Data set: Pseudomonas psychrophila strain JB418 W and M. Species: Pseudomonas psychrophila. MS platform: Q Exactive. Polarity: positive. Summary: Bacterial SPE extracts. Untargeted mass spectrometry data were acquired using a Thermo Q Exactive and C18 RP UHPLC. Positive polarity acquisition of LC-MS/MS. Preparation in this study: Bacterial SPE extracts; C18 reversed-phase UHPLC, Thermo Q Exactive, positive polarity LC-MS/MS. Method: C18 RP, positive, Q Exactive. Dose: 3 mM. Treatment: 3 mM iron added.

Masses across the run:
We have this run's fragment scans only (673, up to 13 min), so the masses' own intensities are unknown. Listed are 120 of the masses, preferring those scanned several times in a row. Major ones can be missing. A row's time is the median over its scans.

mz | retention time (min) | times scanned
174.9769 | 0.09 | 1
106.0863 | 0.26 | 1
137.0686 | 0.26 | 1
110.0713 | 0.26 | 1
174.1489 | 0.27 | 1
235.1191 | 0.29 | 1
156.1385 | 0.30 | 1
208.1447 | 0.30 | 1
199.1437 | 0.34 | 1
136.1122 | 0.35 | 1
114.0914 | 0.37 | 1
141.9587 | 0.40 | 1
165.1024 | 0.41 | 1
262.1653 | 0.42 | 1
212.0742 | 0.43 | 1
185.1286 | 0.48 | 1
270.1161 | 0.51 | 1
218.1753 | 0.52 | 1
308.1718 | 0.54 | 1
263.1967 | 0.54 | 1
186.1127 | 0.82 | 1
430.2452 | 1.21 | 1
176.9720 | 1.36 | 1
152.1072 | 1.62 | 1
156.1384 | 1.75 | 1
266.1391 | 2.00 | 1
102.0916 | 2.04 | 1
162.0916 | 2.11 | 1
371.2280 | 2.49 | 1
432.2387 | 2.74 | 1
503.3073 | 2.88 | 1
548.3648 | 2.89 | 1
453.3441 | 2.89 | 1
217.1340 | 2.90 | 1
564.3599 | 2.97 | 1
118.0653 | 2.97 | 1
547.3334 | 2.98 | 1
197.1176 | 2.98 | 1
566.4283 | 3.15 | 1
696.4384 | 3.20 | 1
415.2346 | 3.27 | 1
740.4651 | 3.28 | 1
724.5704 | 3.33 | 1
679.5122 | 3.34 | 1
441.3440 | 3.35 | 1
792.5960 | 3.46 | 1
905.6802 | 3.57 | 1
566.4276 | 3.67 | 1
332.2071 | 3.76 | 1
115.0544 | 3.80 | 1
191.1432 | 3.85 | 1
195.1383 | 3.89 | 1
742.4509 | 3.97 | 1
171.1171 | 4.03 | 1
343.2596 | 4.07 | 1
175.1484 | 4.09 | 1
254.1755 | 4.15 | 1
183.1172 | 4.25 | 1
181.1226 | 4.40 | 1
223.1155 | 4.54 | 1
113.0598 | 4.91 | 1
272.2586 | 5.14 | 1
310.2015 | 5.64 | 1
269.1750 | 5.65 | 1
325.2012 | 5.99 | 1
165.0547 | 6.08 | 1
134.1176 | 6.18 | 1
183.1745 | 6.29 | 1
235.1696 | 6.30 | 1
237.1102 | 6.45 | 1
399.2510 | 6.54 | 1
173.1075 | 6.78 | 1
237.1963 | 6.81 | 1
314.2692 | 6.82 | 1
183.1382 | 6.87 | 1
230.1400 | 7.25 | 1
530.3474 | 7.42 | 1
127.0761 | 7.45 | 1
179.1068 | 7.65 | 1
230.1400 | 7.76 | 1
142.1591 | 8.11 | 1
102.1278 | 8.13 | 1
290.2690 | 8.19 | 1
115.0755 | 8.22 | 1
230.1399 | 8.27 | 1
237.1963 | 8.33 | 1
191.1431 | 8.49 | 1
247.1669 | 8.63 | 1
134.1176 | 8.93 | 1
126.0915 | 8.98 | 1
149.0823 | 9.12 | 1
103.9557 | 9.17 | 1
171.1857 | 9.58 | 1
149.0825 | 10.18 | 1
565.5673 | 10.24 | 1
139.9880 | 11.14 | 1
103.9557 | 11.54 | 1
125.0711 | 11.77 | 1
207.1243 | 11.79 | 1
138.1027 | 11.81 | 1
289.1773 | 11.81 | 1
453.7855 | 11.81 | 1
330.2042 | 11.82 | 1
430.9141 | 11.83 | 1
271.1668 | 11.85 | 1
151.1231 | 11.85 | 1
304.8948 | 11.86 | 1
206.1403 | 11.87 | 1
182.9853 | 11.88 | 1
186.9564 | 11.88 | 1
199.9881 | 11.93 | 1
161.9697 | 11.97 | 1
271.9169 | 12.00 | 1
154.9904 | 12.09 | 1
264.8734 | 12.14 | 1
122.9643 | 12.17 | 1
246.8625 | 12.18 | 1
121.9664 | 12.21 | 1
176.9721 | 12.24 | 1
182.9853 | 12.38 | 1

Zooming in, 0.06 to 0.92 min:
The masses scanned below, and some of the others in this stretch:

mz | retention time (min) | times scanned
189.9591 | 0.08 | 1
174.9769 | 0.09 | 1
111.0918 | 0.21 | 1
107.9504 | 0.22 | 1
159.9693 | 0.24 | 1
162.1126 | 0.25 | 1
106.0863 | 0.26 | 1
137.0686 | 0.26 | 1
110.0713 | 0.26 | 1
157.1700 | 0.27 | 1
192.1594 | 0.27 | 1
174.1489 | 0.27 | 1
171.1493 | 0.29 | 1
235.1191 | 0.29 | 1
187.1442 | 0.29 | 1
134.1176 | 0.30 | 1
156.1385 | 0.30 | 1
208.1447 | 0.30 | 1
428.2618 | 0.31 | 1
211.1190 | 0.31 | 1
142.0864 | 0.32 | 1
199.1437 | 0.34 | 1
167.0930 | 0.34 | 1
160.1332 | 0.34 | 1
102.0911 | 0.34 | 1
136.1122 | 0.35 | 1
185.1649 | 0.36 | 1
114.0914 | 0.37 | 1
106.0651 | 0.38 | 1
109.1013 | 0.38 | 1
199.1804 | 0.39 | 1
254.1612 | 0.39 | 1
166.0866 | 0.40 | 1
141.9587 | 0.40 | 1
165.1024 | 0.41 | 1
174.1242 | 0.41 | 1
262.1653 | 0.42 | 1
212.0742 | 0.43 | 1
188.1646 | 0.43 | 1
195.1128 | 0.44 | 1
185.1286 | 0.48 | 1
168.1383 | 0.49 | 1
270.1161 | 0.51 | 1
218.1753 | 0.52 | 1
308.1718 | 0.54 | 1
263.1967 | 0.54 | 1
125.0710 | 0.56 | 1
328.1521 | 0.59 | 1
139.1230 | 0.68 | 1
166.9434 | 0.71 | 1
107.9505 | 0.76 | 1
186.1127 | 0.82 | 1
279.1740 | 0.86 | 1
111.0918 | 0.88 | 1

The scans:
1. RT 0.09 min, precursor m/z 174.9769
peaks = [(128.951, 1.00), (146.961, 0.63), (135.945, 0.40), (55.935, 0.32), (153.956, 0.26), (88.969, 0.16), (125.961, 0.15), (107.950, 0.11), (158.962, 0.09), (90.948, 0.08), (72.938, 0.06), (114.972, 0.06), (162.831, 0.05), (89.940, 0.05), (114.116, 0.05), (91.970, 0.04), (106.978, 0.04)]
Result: Reads as inorganic or metal-containing ion. Estimated probability 0.80.

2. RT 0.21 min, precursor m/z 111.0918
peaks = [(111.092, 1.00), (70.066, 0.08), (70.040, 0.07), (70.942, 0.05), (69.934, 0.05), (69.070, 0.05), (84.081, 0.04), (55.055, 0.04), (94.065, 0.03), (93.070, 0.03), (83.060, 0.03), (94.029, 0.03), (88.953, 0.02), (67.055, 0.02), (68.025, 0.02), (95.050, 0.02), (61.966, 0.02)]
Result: Composition C6H11N2+; not identified further.

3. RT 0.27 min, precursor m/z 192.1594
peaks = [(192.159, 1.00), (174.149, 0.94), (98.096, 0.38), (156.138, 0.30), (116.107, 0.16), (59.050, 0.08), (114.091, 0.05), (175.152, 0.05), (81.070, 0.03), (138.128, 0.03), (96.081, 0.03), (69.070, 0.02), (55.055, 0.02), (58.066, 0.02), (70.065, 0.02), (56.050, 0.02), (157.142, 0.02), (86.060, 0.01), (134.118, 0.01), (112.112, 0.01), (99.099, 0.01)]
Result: [M+H]+ of Triisopropanolamine (C9H21NO3); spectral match. CC(O)CN(CC(C)O)CC(C)O Stereochemistry is not determined.
Fragment ions: 59.050: C3H7O+ (loss of C6H15NO2); 81.070: C6H9+; 96.081: C6H10N+; 98.096: C6H12N+; 114.091: C6H12NO+; 116.107: C6H14NO+ (loss of C3H8O2); 138.128: C9H16N+ (loss of 3 H2O); 156.138: C9H18NO+ (loss of 2 H2O); 174.149: C9H20NO2+ (loss of H2O); 192.159: C9H22NO3+ (precursor)

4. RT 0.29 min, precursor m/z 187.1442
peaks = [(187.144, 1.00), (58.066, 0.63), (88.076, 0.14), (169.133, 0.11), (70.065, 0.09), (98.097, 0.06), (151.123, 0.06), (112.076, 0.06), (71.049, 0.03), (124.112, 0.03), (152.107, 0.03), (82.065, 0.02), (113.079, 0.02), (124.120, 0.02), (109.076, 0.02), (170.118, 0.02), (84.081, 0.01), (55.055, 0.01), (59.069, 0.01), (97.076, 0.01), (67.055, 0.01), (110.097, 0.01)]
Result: Composition C9H19N2O2+; not identified further. Estimated probability 0.99.
Fragment ions: 58.066: C3H8N+ (loss of C6H11NO2); 70.065: C4H8N+ (loss of C5H11NO2); 71.049: C4H7O+ (loss of C5H12N2O); 88.076: C4H10NO+ (loss of C5H9NO); 98.097: C6H12N+ (loss of C3H7NO2); 112.076: C6H10NO+ (loss of C3H9NO); 124.112: C8H14N+ (loss of CH5NO2); 151.123: C9H15N2+ (loss of 2 H2O); 152.107: C9H14NO+ (loss of H2O + NH3); 169.133: C9H17N2O+ (loss of H2O); 187.144: C9H19N2O2+ (precursor)

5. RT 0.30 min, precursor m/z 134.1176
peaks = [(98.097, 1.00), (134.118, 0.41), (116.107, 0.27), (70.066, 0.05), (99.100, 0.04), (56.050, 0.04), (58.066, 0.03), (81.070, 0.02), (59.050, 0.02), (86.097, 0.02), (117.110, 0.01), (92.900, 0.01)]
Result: Neutral formula C6H15NO2 ([M+H]+); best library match Diisopropanolamine, SMILES CC(O)CNCC(C)O.
Fragment ions: 56.050: C3H6N+; 58.066: C3H8N+ (loss of C3H8O2); 59.050: C3H7O+ (loss of C3H9NO); 70.066: C4H8N+; 81.070: C6H9+ (loss of 2 H2O + NH3); 98.097: C6H12N+ (loss of 2 H2O); 116.107: C6H14NO+ (loss of H2O); 134.118: C6H16NO2+ (precursor)

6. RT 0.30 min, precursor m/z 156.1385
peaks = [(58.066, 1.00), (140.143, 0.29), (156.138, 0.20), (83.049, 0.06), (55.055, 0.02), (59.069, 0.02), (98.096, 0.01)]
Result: Comes out with scan 3, and together they fit one molecule, C9H21NO3, as [M+H]+ there and [M+H-2H2O]+ here. The ion is then C9H18NO+.
Fragment ions: 58.066: C3H8N+ (loss of C6H10O); 83.049: C5H7O+ (loss of C4H11N); 156.138: C9H18NO+ (precursor)

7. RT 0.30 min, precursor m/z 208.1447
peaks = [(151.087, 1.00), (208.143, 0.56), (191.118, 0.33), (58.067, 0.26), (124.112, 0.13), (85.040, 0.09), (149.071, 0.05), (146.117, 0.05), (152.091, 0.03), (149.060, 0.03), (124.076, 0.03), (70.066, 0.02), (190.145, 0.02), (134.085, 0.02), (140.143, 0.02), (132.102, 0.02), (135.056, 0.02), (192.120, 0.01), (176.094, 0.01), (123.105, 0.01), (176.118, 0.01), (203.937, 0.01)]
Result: Composition C11H18N3O+; not identified further. Estimated probability 0.99.
Fragment ions: 85.040: C3H5N2O+ (loss of C8H13N); 124.112: C8H14N+ (loss of C3H4N2O); 149.071: C8H9N2O+ (loss of C3H9N); 151.087: C8H11N2O+ (loss of C3H7N); 191.118: C11H15N2O+ (loss of NH3); 208.143: C11H18N3O+ (precursor)

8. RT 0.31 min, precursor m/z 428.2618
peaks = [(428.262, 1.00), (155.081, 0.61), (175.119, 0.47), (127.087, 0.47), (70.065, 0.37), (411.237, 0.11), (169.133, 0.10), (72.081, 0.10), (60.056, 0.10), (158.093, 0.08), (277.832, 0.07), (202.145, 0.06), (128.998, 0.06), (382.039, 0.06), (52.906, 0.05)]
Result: C18H34N7O5+; most likely C18H33N7O5 as [M+H]+. No structure assigned. Estimated probability 0.97. Likely class: Polypeptides.
Fragment ions: 70.065: C4H8N+; 72.081: C4H10N+; 127.087: C6H11N2O+; 155.081: C7H11N2O2+; 158.093: C6H12N3O2+; 169.133: C9H17N2O+; 175.119: C6H15N4O2+; 202.145: C10H20NO3+; 411.237: C18H31N6O5+ (loss of NH3); 428.262: C18H34N7O5+ (precursor)

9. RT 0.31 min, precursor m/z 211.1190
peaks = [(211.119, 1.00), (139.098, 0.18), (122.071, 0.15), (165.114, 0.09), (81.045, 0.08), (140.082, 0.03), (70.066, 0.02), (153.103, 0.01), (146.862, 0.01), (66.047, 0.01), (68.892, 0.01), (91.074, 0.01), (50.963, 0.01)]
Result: C9H15N4O2+; most likely C9H14N4O2 as [M+H]+. No structure assigned. Estimated probability 0.93. Likely class: Diazines.
Ranked candidates for C9H14N4O2 [M+H]+: Cc1ncc(CNC(=O)C(C)O)c(N)n1 (in silico) (0.19); not listed (0.81)
Fragment ions: 70.066: C4H8N+ (loss of C5H7N3O2); 81.045: C4H5N2+ (loss of C5H10N2O2); 122.071: C6H8N3+ (loss of C3H7NO2); 139.098: C6H11N4+ (loss of C3H4O2); 140.082: C6H10N3O+ (loss of C3H5NO); 153.103: C8H13N2O+ (loss of CH2N2O); 165.114: C8H13N4+ (loss of CH2O2); 211.119: C9H15N4O2+ (precursor)

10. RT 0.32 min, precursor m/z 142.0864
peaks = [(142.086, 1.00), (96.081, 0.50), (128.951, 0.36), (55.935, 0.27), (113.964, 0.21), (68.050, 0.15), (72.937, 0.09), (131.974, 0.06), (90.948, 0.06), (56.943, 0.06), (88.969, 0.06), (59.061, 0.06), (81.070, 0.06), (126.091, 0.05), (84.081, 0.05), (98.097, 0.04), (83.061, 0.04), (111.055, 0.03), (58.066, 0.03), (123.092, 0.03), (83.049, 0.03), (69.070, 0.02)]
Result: Composition C7H12NO2+; not identified further.

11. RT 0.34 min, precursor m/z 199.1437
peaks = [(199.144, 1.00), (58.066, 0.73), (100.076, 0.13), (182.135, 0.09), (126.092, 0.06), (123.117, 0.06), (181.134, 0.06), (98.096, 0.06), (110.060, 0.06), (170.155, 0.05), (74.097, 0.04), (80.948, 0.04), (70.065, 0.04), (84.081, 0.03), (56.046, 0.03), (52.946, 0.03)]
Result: Tentative composition C10H19N2O2+. This scan alone may not settle the call. Estimated probability 0.87.
Fragment ions: 58.066: C3H8N+ (loss of C7H11NO2); 70.065: C4H8N+ (loss of C6H11NO2); 74.097: C4H12N+ (loss of C6H7NO2); 84.081: C5H10N+ (loss of C5H9NO2); 98.096: C6H12N+ (loss of C4H7NO2); 100.076: C5H10NO+ (loss of C5H9NO); 110.060: C6H8NO+ (loss of C4H11NO); 123.117: C9H15+ (loss of CH4N2O2); 126.092: C7H12NO+ (loss of C3H7NO); 181.134: C10H17N2O+ (loss of H2O); 199.144: C10H19N2O2+ (precursor)

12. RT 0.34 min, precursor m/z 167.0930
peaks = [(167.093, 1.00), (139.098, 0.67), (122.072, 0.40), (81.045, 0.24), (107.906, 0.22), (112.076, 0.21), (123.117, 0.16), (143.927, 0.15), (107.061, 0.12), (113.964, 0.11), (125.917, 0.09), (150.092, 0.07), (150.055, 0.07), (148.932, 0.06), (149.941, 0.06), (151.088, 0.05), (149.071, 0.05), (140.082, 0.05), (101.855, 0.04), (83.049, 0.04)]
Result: C7H11N4O+; most likely C7H10N4O as [M+H]+. No structure assigned. Estimated probability 0.85.
Ranked candidates for C7H10N4O [M+H]+: 4-amino-5-formamidomethyl-2-methylpyrimidine, Cc1ncc(CNC=O)c(N)n1 (0.39); not listed (0.61)
Fragment ions: 81.045: C4H5N2+ (loss of C3H6N2O); 107.061: C6H7N2+ (loss of CH4N2O); 112.076: C6H10NO+ (loss of CHN3); 122.072: C6H8N3+ (loss of CH3NO); 139.098: C6H11N4+ (loss of CO); 140.082: C6H10N3O+ (loss of HCN); 167.093: C7H11N4O+ (precursor)

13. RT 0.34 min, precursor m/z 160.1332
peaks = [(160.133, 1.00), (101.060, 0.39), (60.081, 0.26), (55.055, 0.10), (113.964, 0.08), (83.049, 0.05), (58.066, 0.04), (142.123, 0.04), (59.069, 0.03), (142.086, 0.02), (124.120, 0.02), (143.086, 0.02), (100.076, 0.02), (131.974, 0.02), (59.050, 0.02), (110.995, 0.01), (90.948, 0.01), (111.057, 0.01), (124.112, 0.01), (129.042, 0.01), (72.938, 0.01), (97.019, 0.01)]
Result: Composition C8H18NO2+; not identified further. Estimated probability 1.00.
Fragment ions: 55.055: C4H7+ (loss of C4H11NO2); 58.066: C3H8N+ (loss of C5H10O2); 60.081: C3H10N+ (loss of C5H8O2); 83.049: C5H7O+; 100.076: C5H10NO+ (loss of C3H8O); 101.060: C5H9O2+ (loss of C3H9N); 142.123: C8H16NO+ (loss of H2O); 160.133: C8H18NO2+ (precursor)

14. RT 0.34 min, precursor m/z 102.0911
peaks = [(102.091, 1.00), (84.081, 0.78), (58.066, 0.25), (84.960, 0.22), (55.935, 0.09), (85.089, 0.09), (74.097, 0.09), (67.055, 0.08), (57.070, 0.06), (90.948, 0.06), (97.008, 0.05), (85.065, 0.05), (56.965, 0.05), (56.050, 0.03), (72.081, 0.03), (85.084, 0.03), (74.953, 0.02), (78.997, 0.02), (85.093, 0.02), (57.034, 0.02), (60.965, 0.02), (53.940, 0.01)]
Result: Composition C5H12NO+; not identified further. Estimated probability 0.99.
Fragment ions: 56.050: C3H6N+ (loss of C2H6O); 57.070: C4H9+ (loss of CH3NO); 58.066: C3H8N+ (loss of C2H4O); 67.055: C5H7+ (loss of H2O + NH3); 72.081: C4H10N+ (loss of CH2O); 74.097: C4H12N+ (loss of CO); 84.081: C5H10N+ (loss of H2O); 85.065: C5H9O+ (loss of NH3); 102.091: C5H12NO+ (precursor)

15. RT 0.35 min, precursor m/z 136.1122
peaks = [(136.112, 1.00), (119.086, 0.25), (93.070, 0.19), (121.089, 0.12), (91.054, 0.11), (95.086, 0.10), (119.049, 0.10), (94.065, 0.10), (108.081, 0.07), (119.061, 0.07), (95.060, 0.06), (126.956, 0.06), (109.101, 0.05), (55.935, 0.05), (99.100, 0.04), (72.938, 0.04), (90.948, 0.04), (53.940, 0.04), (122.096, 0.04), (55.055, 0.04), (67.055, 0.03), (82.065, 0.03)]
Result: Composition C9H14N+; not identified further. Estimated probability 0.99.
Fragment ions: 55.055: C4H7+ (loss of C5H7N); 67.055: C5H7+ (loss of C4H7N); 82.065: C5H8N+ (loss of C4H6); 91.054: C7H7+ (loss of C2H7N); 93.070: C7H9+ (loss of C2H5N); 94.065: C6H8N+ (loss of C3H6); 95.086: C7H11+ (loss of C2H3N); 108.081: C7H10N+ (loss of C2H4); 109.101: C8H13+ (loss of HCN); 119.086: C9H11+ (loss of NH3); 121.089: C8H11N+•; 122.096: C8H12N+ (loss of CH2); 136.112: C9H14N+ (precursor)

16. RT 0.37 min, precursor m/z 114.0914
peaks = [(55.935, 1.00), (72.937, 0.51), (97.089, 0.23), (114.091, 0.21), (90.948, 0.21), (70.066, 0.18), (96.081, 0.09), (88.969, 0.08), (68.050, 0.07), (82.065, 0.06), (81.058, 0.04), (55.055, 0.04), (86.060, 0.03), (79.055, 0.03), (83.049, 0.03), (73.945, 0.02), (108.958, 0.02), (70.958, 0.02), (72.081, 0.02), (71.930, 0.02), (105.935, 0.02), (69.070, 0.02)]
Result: Composition C6H12NO+; not identified further. Some main peaks are unassigned, so the spectrum may be mixed.

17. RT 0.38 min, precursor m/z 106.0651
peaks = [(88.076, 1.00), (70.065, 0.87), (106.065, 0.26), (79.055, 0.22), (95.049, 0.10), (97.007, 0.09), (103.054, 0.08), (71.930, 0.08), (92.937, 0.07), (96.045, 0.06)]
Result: Tentative composition C7H8N+.

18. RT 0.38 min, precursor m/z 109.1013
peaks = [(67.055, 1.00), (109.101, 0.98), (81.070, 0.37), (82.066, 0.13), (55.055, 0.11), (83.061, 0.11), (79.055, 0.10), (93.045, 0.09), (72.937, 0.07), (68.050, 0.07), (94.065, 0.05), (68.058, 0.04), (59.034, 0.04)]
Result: Composition C8H13+; not identified further. Estimated probability 1.00.
Fragment ions: 55.055: C4H7+ (loss of C4H6); 67.055: C5H7+ (loss of C3H6); 79.055: C6H7+ (loss of C2H6); 81.070: C6H9+ (loss of C2H4); 109.101: C8H13+ (precursor)

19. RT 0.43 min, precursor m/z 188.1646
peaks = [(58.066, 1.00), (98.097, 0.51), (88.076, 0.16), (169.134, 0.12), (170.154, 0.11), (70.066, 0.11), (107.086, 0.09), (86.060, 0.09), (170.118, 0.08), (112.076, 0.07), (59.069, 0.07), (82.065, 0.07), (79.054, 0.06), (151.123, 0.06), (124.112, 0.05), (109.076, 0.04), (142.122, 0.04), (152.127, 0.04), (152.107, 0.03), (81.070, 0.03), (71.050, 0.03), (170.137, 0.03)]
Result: Composition C10H22NO2+; not identified further. Estimated probability 0.98.
Fragment ions: 58.066: C3H8N+ (loss of C7H14O2); 70.066: C4H8N+ (loss of C6H14O2); 79.054: C6H7+; 82.065: C5H8N+; 86.060: C4H8NO+ (loss of C6H14O); 88.076: C4H10NO+ (loss of C6H12O); 98.097: C6H12N+ (loss of C4H10O2); 107.086: C8H11+; 124.112: C8H14N+; 170.154: C10H20NO+ (loss of H2O)

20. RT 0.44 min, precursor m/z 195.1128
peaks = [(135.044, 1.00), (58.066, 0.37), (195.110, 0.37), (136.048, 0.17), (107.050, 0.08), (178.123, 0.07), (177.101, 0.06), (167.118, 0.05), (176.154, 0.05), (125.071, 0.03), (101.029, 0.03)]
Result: Composition C10H15N2O2+; not identified further. Estimated probability 0.99.
Fragment ions: 58.066: C3H8N+ (loss of C7H7NO2); 107.050: C7H7O+ (loss of C3H8N2O); 135.044: C8H7O2+ (loss of C2H8N2); 167.118: C9H15N2O+ (loss of CO)

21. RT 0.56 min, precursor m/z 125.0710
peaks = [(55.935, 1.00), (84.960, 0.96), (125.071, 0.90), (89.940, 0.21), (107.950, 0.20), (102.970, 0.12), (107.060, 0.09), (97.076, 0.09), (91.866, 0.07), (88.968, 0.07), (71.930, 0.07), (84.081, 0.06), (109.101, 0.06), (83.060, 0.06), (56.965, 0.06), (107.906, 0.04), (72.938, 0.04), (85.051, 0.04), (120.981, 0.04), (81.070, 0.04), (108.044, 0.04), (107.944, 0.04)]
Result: Composition C6H9N2O+; not identified further. This scan alone may not settle the call.

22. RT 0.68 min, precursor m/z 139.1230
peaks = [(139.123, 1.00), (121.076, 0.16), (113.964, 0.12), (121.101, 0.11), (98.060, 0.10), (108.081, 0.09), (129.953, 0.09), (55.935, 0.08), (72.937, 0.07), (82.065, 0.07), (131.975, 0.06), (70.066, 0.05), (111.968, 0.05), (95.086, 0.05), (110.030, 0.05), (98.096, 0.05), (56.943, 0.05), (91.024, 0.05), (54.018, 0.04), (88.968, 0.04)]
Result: Tentative composition C8H15N2+. This ion alone may not settle the call.

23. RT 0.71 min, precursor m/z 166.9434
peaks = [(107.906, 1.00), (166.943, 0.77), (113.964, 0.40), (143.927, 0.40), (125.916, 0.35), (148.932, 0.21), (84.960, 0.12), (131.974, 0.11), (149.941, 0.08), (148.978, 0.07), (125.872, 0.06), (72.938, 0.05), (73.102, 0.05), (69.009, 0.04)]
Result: Reads as inorganic or metal-containing ion. Estimated probability 0.80.

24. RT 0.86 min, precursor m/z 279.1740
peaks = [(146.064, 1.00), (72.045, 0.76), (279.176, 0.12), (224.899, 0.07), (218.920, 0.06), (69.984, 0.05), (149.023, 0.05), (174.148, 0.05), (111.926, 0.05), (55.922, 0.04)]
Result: Tentative formulas, best first: C12H27N2O3S+ 0.57. If right, neutral C12H26N2O3S, [M+H]+. Assuming C12H27N2O3S+: assigned product ions: 146.064 C6H12NOS+, 72.045 C3H6NO+. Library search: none.

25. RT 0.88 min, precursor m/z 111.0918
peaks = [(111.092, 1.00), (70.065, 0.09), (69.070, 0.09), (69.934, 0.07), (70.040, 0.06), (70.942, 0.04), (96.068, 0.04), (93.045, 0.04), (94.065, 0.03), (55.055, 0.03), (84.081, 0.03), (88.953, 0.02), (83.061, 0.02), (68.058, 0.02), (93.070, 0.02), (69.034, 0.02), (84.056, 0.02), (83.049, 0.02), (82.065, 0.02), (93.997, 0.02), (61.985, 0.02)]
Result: Composition C6H11N2+; not identified further.

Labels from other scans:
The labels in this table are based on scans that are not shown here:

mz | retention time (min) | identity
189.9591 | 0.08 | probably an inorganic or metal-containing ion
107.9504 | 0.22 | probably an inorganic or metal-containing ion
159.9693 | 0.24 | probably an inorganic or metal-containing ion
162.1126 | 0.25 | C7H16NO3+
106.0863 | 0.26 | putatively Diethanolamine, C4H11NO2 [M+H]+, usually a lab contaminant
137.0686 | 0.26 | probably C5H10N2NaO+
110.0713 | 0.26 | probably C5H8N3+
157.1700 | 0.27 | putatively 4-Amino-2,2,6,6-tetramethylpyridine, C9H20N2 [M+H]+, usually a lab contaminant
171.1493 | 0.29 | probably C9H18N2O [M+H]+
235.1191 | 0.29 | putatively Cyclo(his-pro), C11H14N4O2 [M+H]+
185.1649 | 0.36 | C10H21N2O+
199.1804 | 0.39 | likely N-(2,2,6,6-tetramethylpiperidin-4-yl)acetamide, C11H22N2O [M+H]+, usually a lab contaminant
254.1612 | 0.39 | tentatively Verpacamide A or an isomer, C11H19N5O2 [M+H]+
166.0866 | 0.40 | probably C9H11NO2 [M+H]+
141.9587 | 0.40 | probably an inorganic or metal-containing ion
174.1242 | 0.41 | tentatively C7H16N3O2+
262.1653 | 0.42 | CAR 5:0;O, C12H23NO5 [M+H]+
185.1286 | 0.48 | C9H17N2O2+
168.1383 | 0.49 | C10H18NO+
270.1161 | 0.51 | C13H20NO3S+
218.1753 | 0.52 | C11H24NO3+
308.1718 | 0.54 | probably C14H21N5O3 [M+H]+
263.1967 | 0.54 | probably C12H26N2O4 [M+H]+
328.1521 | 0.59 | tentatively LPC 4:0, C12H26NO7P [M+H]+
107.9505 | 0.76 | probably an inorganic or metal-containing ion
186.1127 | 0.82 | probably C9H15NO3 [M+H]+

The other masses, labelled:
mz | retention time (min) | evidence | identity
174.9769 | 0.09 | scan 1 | probably an inorganic or metal-containing ion
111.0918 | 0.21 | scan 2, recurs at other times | probably C6H11N2+ (perhaps background, or a peak's tail)
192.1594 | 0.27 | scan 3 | putatively Triisopropanolamine, C9H21NO3 [M+H]+, usually a lab contaminant
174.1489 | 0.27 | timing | probably [M+H-H2O]+ of the molecule that gives 192.1594 (putatively Triisopropanolamine), usually a lab contaminant
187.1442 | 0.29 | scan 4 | C9H19N2O2+
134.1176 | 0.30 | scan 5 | putatively Diisopropanolamine, C6H15NO2 [M+H]+, usually a lab contaminant
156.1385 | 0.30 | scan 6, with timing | probably [M+H-2H2O]+ of the molecule that gives 192.1594 (putatively Triisopropanolamine), usually a lab contaminant
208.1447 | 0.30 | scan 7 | C11H18N3O+
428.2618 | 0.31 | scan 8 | probably C18H33N7O5 [M+H]+
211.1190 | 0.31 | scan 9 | probably C9H14N4O2 [M+H]+
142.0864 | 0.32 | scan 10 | probably C7H12NO2+
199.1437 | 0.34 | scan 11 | tentatively C10H19N2O2+
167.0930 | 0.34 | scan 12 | probably C7H10N4O [M+H]+
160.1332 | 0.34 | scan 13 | C8H18NO2+
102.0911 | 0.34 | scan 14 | C5H12NO+
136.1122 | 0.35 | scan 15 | C9H14N+
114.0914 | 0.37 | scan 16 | probably C6H12NO+ (the spectrum may be mixed)
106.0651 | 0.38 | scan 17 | tentatively C7H8N+
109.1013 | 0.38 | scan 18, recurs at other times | C8H13+ (perhaps background, or a peak's tail)
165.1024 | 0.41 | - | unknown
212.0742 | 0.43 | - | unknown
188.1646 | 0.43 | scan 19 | C10H22NO2+
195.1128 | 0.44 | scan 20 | C10H15N2O2+
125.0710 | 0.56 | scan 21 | probably C6H9N2O+
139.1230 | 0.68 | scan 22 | tentatively C8H15N2+
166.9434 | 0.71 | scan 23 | probably an inorganic or metal-containing ion
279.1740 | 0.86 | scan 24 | unknown
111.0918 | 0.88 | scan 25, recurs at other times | probably C6H11N2+ (perhaps background, or a peak's tail)

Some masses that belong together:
- At 0.27 min, 3 masses probably come from one molecule, putatively Triisopropanolamine (C9H21NO3), usually a lab contaminant: 192.1594 [M+H]+, 174.1489 [M+H-H2O]+ and 156.1385 [M+H-2H2O]+.